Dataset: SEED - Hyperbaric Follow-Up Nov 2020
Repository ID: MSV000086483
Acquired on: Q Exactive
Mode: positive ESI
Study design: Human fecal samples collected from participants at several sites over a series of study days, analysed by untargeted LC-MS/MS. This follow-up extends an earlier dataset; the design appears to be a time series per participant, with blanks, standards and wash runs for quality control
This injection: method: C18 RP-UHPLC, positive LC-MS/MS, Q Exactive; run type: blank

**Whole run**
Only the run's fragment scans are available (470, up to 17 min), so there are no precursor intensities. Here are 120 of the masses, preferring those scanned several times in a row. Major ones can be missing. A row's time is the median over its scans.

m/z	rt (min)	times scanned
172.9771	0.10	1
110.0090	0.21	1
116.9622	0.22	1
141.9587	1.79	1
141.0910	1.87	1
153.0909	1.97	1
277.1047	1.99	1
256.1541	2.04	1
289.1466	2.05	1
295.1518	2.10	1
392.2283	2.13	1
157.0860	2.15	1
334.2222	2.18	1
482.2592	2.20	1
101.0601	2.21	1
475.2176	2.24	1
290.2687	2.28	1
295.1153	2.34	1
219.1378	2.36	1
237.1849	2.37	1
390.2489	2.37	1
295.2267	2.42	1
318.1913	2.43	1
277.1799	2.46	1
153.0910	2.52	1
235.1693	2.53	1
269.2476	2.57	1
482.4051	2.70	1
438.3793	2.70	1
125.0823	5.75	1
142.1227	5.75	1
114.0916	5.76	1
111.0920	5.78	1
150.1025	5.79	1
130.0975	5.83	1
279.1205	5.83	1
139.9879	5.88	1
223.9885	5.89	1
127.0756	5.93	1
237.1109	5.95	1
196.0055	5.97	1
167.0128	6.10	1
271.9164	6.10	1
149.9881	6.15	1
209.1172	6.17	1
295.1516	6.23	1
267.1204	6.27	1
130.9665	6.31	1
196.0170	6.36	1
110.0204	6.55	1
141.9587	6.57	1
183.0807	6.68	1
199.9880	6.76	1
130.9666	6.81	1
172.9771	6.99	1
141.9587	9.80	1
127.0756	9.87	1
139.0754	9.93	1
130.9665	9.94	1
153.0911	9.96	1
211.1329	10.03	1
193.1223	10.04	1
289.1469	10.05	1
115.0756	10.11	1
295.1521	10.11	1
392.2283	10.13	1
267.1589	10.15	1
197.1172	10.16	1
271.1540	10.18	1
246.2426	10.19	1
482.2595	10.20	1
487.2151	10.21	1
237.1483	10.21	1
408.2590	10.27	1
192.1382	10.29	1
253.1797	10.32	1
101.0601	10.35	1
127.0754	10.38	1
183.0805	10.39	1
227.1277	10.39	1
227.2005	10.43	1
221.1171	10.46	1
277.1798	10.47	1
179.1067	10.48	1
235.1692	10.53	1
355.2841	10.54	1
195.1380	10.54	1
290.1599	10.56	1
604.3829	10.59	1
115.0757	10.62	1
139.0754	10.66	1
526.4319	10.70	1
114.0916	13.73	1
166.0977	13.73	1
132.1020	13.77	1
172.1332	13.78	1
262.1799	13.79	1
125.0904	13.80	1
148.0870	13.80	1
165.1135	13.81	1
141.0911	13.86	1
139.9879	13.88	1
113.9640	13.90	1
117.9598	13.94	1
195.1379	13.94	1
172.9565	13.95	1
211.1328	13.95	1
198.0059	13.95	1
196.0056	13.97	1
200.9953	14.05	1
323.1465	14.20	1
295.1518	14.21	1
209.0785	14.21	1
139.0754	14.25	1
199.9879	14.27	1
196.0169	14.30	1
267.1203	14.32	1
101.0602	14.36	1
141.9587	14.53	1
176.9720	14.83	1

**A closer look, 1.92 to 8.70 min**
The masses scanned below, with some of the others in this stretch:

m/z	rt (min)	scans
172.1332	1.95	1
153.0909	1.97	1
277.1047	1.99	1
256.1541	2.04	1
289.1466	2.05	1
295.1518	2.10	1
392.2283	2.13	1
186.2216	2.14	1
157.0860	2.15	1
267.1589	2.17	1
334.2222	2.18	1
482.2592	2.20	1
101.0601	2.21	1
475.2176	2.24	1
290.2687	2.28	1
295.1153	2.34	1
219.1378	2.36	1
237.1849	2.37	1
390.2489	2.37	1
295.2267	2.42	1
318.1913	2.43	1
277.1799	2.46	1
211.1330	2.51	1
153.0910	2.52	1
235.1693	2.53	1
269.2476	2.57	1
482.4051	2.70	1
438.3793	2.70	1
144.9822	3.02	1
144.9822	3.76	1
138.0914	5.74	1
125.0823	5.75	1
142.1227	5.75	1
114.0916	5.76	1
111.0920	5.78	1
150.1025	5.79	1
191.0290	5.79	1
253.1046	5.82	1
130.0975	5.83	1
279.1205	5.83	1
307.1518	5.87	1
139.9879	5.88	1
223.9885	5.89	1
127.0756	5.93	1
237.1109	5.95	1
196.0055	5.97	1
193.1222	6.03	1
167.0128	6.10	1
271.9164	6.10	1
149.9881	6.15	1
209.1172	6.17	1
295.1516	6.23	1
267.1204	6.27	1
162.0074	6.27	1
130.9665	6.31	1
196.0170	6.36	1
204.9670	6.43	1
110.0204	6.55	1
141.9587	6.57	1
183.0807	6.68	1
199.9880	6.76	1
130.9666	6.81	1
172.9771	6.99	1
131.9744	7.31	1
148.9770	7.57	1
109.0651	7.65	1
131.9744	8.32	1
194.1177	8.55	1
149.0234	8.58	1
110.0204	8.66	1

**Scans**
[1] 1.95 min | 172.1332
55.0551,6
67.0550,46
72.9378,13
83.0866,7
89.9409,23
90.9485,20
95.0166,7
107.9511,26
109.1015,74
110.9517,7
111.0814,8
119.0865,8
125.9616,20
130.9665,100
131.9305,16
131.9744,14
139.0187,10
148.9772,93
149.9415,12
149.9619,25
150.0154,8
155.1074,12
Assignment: C9H18NO2+; most likely C9H14O2 as [M+NH4]+. No structure assigned. Some main peaks are unassigned, so the spectrum may be mixed.

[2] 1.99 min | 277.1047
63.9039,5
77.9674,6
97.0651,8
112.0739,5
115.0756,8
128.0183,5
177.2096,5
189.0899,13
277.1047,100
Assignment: Ion formula probably C13H18NaO5+.
Peaks: 97.0651 = C6H9O+; 115.0756 = C6H11O2+; 189.0899 = C10H14NaO2+; 277.1047 = C13H18NaO5+ (precursor)

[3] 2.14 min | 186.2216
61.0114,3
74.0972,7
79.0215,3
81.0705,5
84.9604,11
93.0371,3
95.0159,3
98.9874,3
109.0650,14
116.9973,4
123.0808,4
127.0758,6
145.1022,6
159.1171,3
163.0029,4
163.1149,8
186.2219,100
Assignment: Ion formula probably C12H28N+.

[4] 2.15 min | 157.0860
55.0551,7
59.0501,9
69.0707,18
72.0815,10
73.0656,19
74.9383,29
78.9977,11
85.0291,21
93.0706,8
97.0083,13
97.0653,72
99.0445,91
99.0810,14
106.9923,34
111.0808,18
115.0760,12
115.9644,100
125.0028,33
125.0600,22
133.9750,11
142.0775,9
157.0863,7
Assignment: Ion formula C8H13O3+; adduct and structure open.
Chance of each structure for C8H12O3 [M+H]+: 4-hydroxy-6-methoxyhepta-3,5-dien-2-one, COC(C)=CC(O)=CC(C)=O: 15%; not listed: 85%
Peaks: 55.0551 = C4H7+; 59.0501 = C3H7O+; 69.0707 = C5H9+; 73.0656 = C4H9O+; 85.0291 = C4H5O2+; 93.0706 = C7H9+; 97.0653 = C6H9O+; 99.0445 = C5H7O2+; 99.0810 = C6H11O+; 111.0808 = C7H11O+; 115.0760 = C6H11O2+; 125.0600 = C7H9O2+; 157.0863 = C8H13O3+ (precursor)

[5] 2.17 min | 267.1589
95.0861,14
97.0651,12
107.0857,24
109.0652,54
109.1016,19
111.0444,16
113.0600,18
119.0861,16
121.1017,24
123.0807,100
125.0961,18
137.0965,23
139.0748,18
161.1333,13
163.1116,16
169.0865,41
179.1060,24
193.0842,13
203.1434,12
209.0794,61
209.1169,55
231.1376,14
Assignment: C15H23O4+; most likely C15H22O4 as [M+H]+. No structure assigned.
Peaks: 95.0861 = C7H11+; 97.0651 = C6H9O+; 107.0857 = C8H11+; 109.0652 = C7H9O+; 109.1016 = C8H13+; 111.0444 = C6H7O2+; 113.0600 = C6H9O2+; 119.0861 = C9H11+; 121.1017 = C9H13+; 123.0807 = C8H11O+; 125.0961 = C8H13O+; 137.0965 = C9H13O+; 139.0748 = C8H11O2+; 161.1333 = C12H17+; 163.1116 = C11H15O+; 169.0865 = C9H13O3+; 203.1434 = C14H19O+; 209.1169 = C12H17O3+; 231.1376 = C15H19O2+

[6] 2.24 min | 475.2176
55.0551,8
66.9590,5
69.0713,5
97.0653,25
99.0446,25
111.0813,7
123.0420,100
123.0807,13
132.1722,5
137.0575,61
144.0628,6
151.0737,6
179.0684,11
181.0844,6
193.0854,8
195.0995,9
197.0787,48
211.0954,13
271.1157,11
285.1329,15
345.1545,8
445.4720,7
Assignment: By mass alone: 123.0807 C8H11O+, 99.0446 C5H7O2+, 97.0653 C6H9O+.

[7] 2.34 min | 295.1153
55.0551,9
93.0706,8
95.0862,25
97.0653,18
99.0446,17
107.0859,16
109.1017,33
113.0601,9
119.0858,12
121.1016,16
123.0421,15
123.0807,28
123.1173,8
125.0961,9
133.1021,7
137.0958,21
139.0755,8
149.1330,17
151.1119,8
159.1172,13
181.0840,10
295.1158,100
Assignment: Ion formula probably C13H20NaO6+.
Peaks: 55.0551 = C4H7+; 93.0706 = C7H9+; 95.0862 = C7H11+; 97.0653 = C6H9O+; 99.0446 = C5H7O2+; 107.0859 = C8H11+; 109.1017 = C8H13+; 113.0601 = C6H9O2+; 119.0858 = C9H11+; 121.1016 = C9H13+; 123.0421 = C5H8NaO2+; 123.0807 = C8H11O+; 123.1173 = C9H15+; 125.0961 = C8H13O+; 133.1021 = C10H13+; 137.0958 = C9H13O+; 139.0755 = C8H11O2+; 149.1330 = C11H17+; 151.1119 = C10H15O+; 159.1172 = C12H15+; 181.0840 = C8H14NaO3+; 295.1158 = C13H20NaO6+ (precursor)

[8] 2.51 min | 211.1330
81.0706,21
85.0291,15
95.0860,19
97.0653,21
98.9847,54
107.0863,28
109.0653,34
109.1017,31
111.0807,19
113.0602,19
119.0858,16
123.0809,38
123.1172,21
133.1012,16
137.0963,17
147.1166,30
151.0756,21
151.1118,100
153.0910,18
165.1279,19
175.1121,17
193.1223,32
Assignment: C12H19O3+; most likely C12H18O3 as [M+H]+. No structure assigned.
Peaks: 81.0706 = C6H9+; 85.0291 = C4H5O2+; 95.0860 = C7H11+; 97.0653 = C6H9O+; 107.0863 = C8H11+; 109.0653 = C7H9O+; 109.1017 = C8H13+; 111.0807 = C7H11O+; 113.0602 = C6H9O2+; 119.0858 = C9H11+; 123.0809 = C8H11O+; 123.1172 = C9H15+; 133.1012 = C10H13+; 137.0963 = C9H13O+; 147.1166 = C11H15+; 151.0756 = C9H11O2+; 151.1118 = C10H15O+; 153.0910 = C9H13O2+; 165.1279 = C11H17O+; 175.1121 = C12H15O+; 193.1223 = C12H17O2+

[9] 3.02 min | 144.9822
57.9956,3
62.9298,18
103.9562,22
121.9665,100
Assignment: Likely inorganic or metal-containing ion.

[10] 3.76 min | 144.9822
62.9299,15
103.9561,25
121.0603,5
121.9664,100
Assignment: Likely inorganic or metal-containing ion.

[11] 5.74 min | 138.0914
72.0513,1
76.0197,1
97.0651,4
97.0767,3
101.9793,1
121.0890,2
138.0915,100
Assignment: Ion formula C8H12NO+; adduct and structure open.

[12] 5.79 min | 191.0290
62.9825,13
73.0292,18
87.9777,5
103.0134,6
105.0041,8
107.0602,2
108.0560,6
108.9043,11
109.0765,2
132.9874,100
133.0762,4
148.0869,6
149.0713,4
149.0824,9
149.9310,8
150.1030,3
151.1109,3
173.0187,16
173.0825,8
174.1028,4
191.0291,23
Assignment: Likely inorganic or metal-containing ion.

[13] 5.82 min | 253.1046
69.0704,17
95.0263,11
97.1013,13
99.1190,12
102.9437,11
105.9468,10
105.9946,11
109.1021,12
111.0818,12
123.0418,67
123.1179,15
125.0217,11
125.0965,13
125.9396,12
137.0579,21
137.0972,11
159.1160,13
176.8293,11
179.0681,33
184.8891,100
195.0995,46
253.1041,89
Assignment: Ion formula probably C11H18NaO5+. The call may need more than this one scan.
Peaks: 69.0704 = C5H9+; 97.1013 = C7H13+; 109.1021 = C8H13+; 123.0418 = C5H8NaO2+; 123.1179 = C9H15+; 125.0217 = C4H6NaO3+; 125.0965 = C8H13O+; 137.0579 = C6H10NaO2+; 137.0972 = C9H13O+; 179.0681 = C8H12NaO3+; 195.0995 = C9H16NaO3+; 253.1041 = C11H18NaO5+ (precursor)

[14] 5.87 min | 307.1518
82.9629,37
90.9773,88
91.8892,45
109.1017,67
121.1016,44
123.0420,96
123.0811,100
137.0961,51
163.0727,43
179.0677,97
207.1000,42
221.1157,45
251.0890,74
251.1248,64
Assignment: Ion formula probably C15H24NaO5+.
Peaks: 109.1017 = C8H13+; 121.1016 = C9H13+; 123.0420 = C5H8NaO2+; 123.0811 = C8H11O+; 137.0961 = C9H13O+; 163.0727 = C8H12NaO2+; 179.0677 = C8H12NaO3+; 207.1000 = C10H16NaO3+; 221.1157 = C11H18NaO3+; 251.0890 = C11H16NaO5+

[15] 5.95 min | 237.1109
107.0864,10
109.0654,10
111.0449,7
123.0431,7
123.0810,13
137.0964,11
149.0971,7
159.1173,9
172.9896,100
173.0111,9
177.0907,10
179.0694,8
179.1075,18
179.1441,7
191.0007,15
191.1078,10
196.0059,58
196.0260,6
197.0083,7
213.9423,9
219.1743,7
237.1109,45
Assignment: Ion formula probably C11H18NaO4+. The call may need more than this one scan. Some main peaks are unassigned, so the spectrum may be mixed.

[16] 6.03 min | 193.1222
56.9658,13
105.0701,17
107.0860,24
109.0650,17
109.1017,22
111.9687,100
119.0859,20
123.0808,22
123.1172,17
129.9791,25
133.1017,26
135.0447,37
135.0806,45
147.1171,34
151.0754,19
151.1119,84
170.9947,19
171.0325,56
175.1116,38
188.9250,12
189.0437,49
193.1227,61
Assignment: Ion formula C12H17O2+; adduct and structure open.
Peaks: 105.0701 = C8H9+; 107.0860 = C8H11+; 109.0650 = C7H9O+; 109.1017 = C8H13+; 119.0859 = C9H11+; 123.0808 = C8H11O+; 123.1172 = C9H15+; 133.1017 = C10H13+; 135.0447 = C8H7O2+; 135.0806 = C9H11O+; 147.1171 = C11H15+; 151.0754 = C9H11O2+; 151.1119 = C10H15O+; 175.1116 = C12H15O+; 193.1227 = C12H17O2+ (precursor)

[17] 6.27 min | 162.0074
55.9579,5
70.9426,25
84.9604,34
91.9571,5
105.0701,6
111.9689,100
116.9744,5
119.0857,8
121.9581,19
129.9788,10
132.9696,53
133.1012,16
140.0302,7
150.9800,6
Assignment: Likely inorganic or metal-containing ion.

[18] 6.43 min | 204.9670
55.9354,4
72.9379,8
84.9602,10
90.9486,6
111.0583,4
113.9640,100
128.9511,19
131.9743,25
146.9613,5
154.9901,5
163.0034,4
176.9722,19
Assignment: Likely inorganic or metal-containing ion.

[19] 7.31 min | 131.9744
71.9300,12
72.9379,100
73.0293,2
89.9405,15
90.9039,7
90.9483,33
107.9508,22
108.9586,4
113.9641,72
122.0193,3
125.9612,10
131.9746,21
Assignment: Likely inorganic or metal-containing ion.

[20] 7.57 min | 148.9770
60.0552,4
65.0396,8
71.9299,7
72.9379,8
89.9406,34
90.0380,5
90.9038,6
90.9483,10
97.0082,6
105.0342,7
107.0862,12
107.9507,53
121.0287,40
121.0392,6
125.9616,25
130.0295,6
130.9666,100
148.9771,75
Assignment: Likely inorganic or metal-containing ion.

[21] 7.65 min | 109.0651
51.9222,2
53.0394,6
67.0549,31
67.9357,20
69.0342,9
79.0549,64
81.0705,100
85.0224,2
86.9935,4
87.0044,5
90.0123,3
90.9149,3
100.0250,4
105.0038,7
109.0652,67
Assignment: C7H9O+; most likely C7H8O as [M+H]+. No structure assigned.
Peaks: 53.0394 = C4H5+; 67.0549 = C5H7+; 69.0342 = C4H5O+; 79.0549 = C6H7+; 81.0705 = C6H9+; 109.0652 = C7H9O+ (precursor)

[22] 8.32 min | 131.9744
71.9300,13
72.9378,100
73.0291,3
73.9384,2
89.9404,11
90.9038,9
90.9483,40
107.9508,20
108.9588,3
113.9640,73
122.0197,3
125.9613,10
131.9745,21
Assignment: Likely inorganic or metal-containing ion.

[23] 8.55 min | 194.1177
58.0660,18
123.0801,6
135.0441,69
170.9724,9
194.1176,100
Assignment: Tentatively (4-carboxyphenyl)methyl-trimethylazanium, C[N+](C)(C)Cc1ccc(C(=O)O)cc1 or a related isomer (C11H16NO2, [M]+).
Chance of each structure for C11H16NO2 [M]+: (4-carboxyphenyl)methyl-trimethylazanium, C[N+](C)(C)Cc1ccc(C(=O)O)cc1: 34%; (3-carboxyphenyl)methyl-trimethylazanium, C[N+](C)(C)Cc1cccc(C(=O)O)c1: 6%; not listed: 60%
Peaks: 58.0660 = C3H8N+; 123.0801 = C8H11O+; 135.0441 = C8H7O2+; 194.1176 = C11H16NO2+ (precursor)

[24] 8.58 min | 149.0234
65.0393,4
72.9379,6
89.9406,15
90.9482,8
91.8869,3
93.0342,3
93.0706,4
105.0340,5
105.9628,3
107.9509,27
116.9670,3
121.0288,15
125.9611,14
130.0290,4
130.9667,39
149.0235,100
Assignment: Likely inorganic or metal-containing ion.

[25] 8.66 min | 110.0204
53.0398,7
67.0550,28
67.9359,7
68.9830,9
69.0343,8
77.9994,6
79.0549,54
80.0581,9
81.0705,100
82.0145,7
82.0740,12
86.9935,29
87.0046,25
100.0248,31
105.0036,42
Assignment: Unknown.

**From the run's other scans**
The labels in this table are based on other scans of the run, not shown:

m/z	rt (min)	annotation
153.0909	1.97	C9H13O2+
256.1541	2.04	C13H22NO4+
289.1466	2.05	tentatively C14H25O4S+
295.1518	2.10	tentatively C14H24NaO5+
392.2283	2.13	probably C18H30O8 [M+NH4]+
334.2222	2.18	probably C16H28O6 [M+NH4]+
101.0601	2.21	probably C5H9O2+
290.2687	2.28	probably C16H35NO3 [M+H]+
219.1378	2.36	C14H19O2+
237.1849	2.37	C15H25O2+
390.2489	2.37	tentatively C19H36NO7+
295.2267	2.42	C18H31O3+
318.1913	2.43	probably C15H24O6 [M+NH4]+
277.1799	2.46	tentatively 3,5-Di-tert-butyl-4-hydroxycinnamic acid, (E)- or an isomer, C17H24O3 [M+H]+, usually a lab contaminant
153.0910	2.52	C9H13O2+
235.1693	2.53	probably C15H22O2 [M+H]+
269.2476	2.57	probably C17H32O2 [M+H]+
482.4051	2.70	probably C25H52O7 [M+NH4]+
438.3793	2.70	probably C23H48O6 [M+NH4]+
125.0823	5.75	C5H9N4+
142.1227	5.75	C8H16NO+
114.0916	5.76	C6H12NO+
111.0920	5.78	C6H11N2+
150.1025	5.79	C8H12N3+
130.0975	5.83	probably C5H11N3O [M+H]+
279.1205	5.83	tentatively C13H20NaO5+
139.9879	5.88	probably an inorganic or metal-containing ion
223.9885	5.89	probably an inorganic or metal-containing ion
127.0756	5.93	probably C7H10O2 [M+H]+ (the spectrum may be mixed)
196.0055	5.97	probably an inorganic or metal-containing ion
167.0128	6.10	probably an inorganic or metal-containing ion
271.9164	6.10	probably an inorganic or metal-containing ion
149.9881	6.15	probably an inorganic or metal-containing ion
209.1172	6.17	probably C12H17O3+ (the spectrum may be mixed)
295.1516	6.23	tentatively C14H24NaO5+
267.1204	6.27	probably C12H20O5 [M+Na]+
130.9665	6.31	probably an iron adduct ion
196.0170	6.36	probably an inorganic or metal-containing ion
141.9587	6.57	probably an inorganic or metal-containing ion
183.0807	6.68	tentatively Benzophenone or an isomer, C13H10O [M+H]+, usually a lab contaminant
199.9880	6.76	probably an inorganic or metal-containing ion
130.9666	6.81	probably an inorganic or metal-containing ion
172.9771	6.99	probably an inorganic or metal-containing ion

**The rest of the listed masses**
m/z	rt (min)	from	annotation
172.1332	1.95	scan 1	probably C9H14O2 [M+NH4]+ (the spectrum may be mixed)
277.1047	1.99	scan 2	tentatively C13H18NaO5+
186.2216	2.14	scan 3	tentatively C12H28N+
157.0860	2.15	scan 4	C8H13O3+
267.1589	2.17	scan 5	probably C15H22O4 [M+H]+
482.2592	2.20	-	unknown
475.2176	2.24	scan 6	unknown
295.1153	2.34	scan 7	tentatively C13H20NaO6+
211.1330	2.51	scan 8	probably C12H18O3 [M+H]+
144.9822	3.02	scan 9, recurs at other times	probably an inorganic or metal-containing ion (perhaps background, or a peak's tail)
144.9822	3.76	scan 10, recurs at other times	probably an inorganic or metal-containing ion (perhaps background, or a peak's tail)
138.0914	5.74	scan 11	probably C8H12NO+
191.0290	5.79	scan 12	probably an inorganic or metal-containing ion
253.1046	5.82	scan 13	tentatively C11H18NaO5+
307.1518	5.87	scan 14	tentatively C15H24NaO5+
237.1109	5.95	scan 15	tentatively C11H18NaO4+ (the spectrum may be mixed)
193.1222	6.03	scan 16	C12H17O2+
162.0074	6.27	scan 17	probably an inorganic or metal-containing ion
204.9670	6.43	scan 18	probably an inorganic or metal-containing ion
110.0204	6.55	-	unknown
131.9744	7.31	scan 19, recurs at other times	probably an inorganic or metal-containing ion (perhaps background, or a peak's tail)
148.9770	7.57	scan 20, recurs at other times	probably an inorganic or metal-containing ion (perhaps background, or a peak's tail)
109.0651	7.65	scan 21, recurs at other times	probably C7H8O [M+H]+ (perhaps background, or a peak's tail)
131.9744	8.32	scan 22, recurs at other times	probably an inorganic or metal-containing ion (perhaps background, or a peak's tail)
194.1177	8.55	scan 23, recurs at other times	tentatively (4-carboxyphenyl)methyl-trimethylazanium or an isomer, C11H16NO2 [M]+, usually a lab contaminant (perhaps background, or a peak's tail)
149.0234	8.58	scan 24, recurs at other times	probably an inorganic or metal-containing ion (perhaps background, or a peak's tail)
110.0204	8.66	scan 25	unknown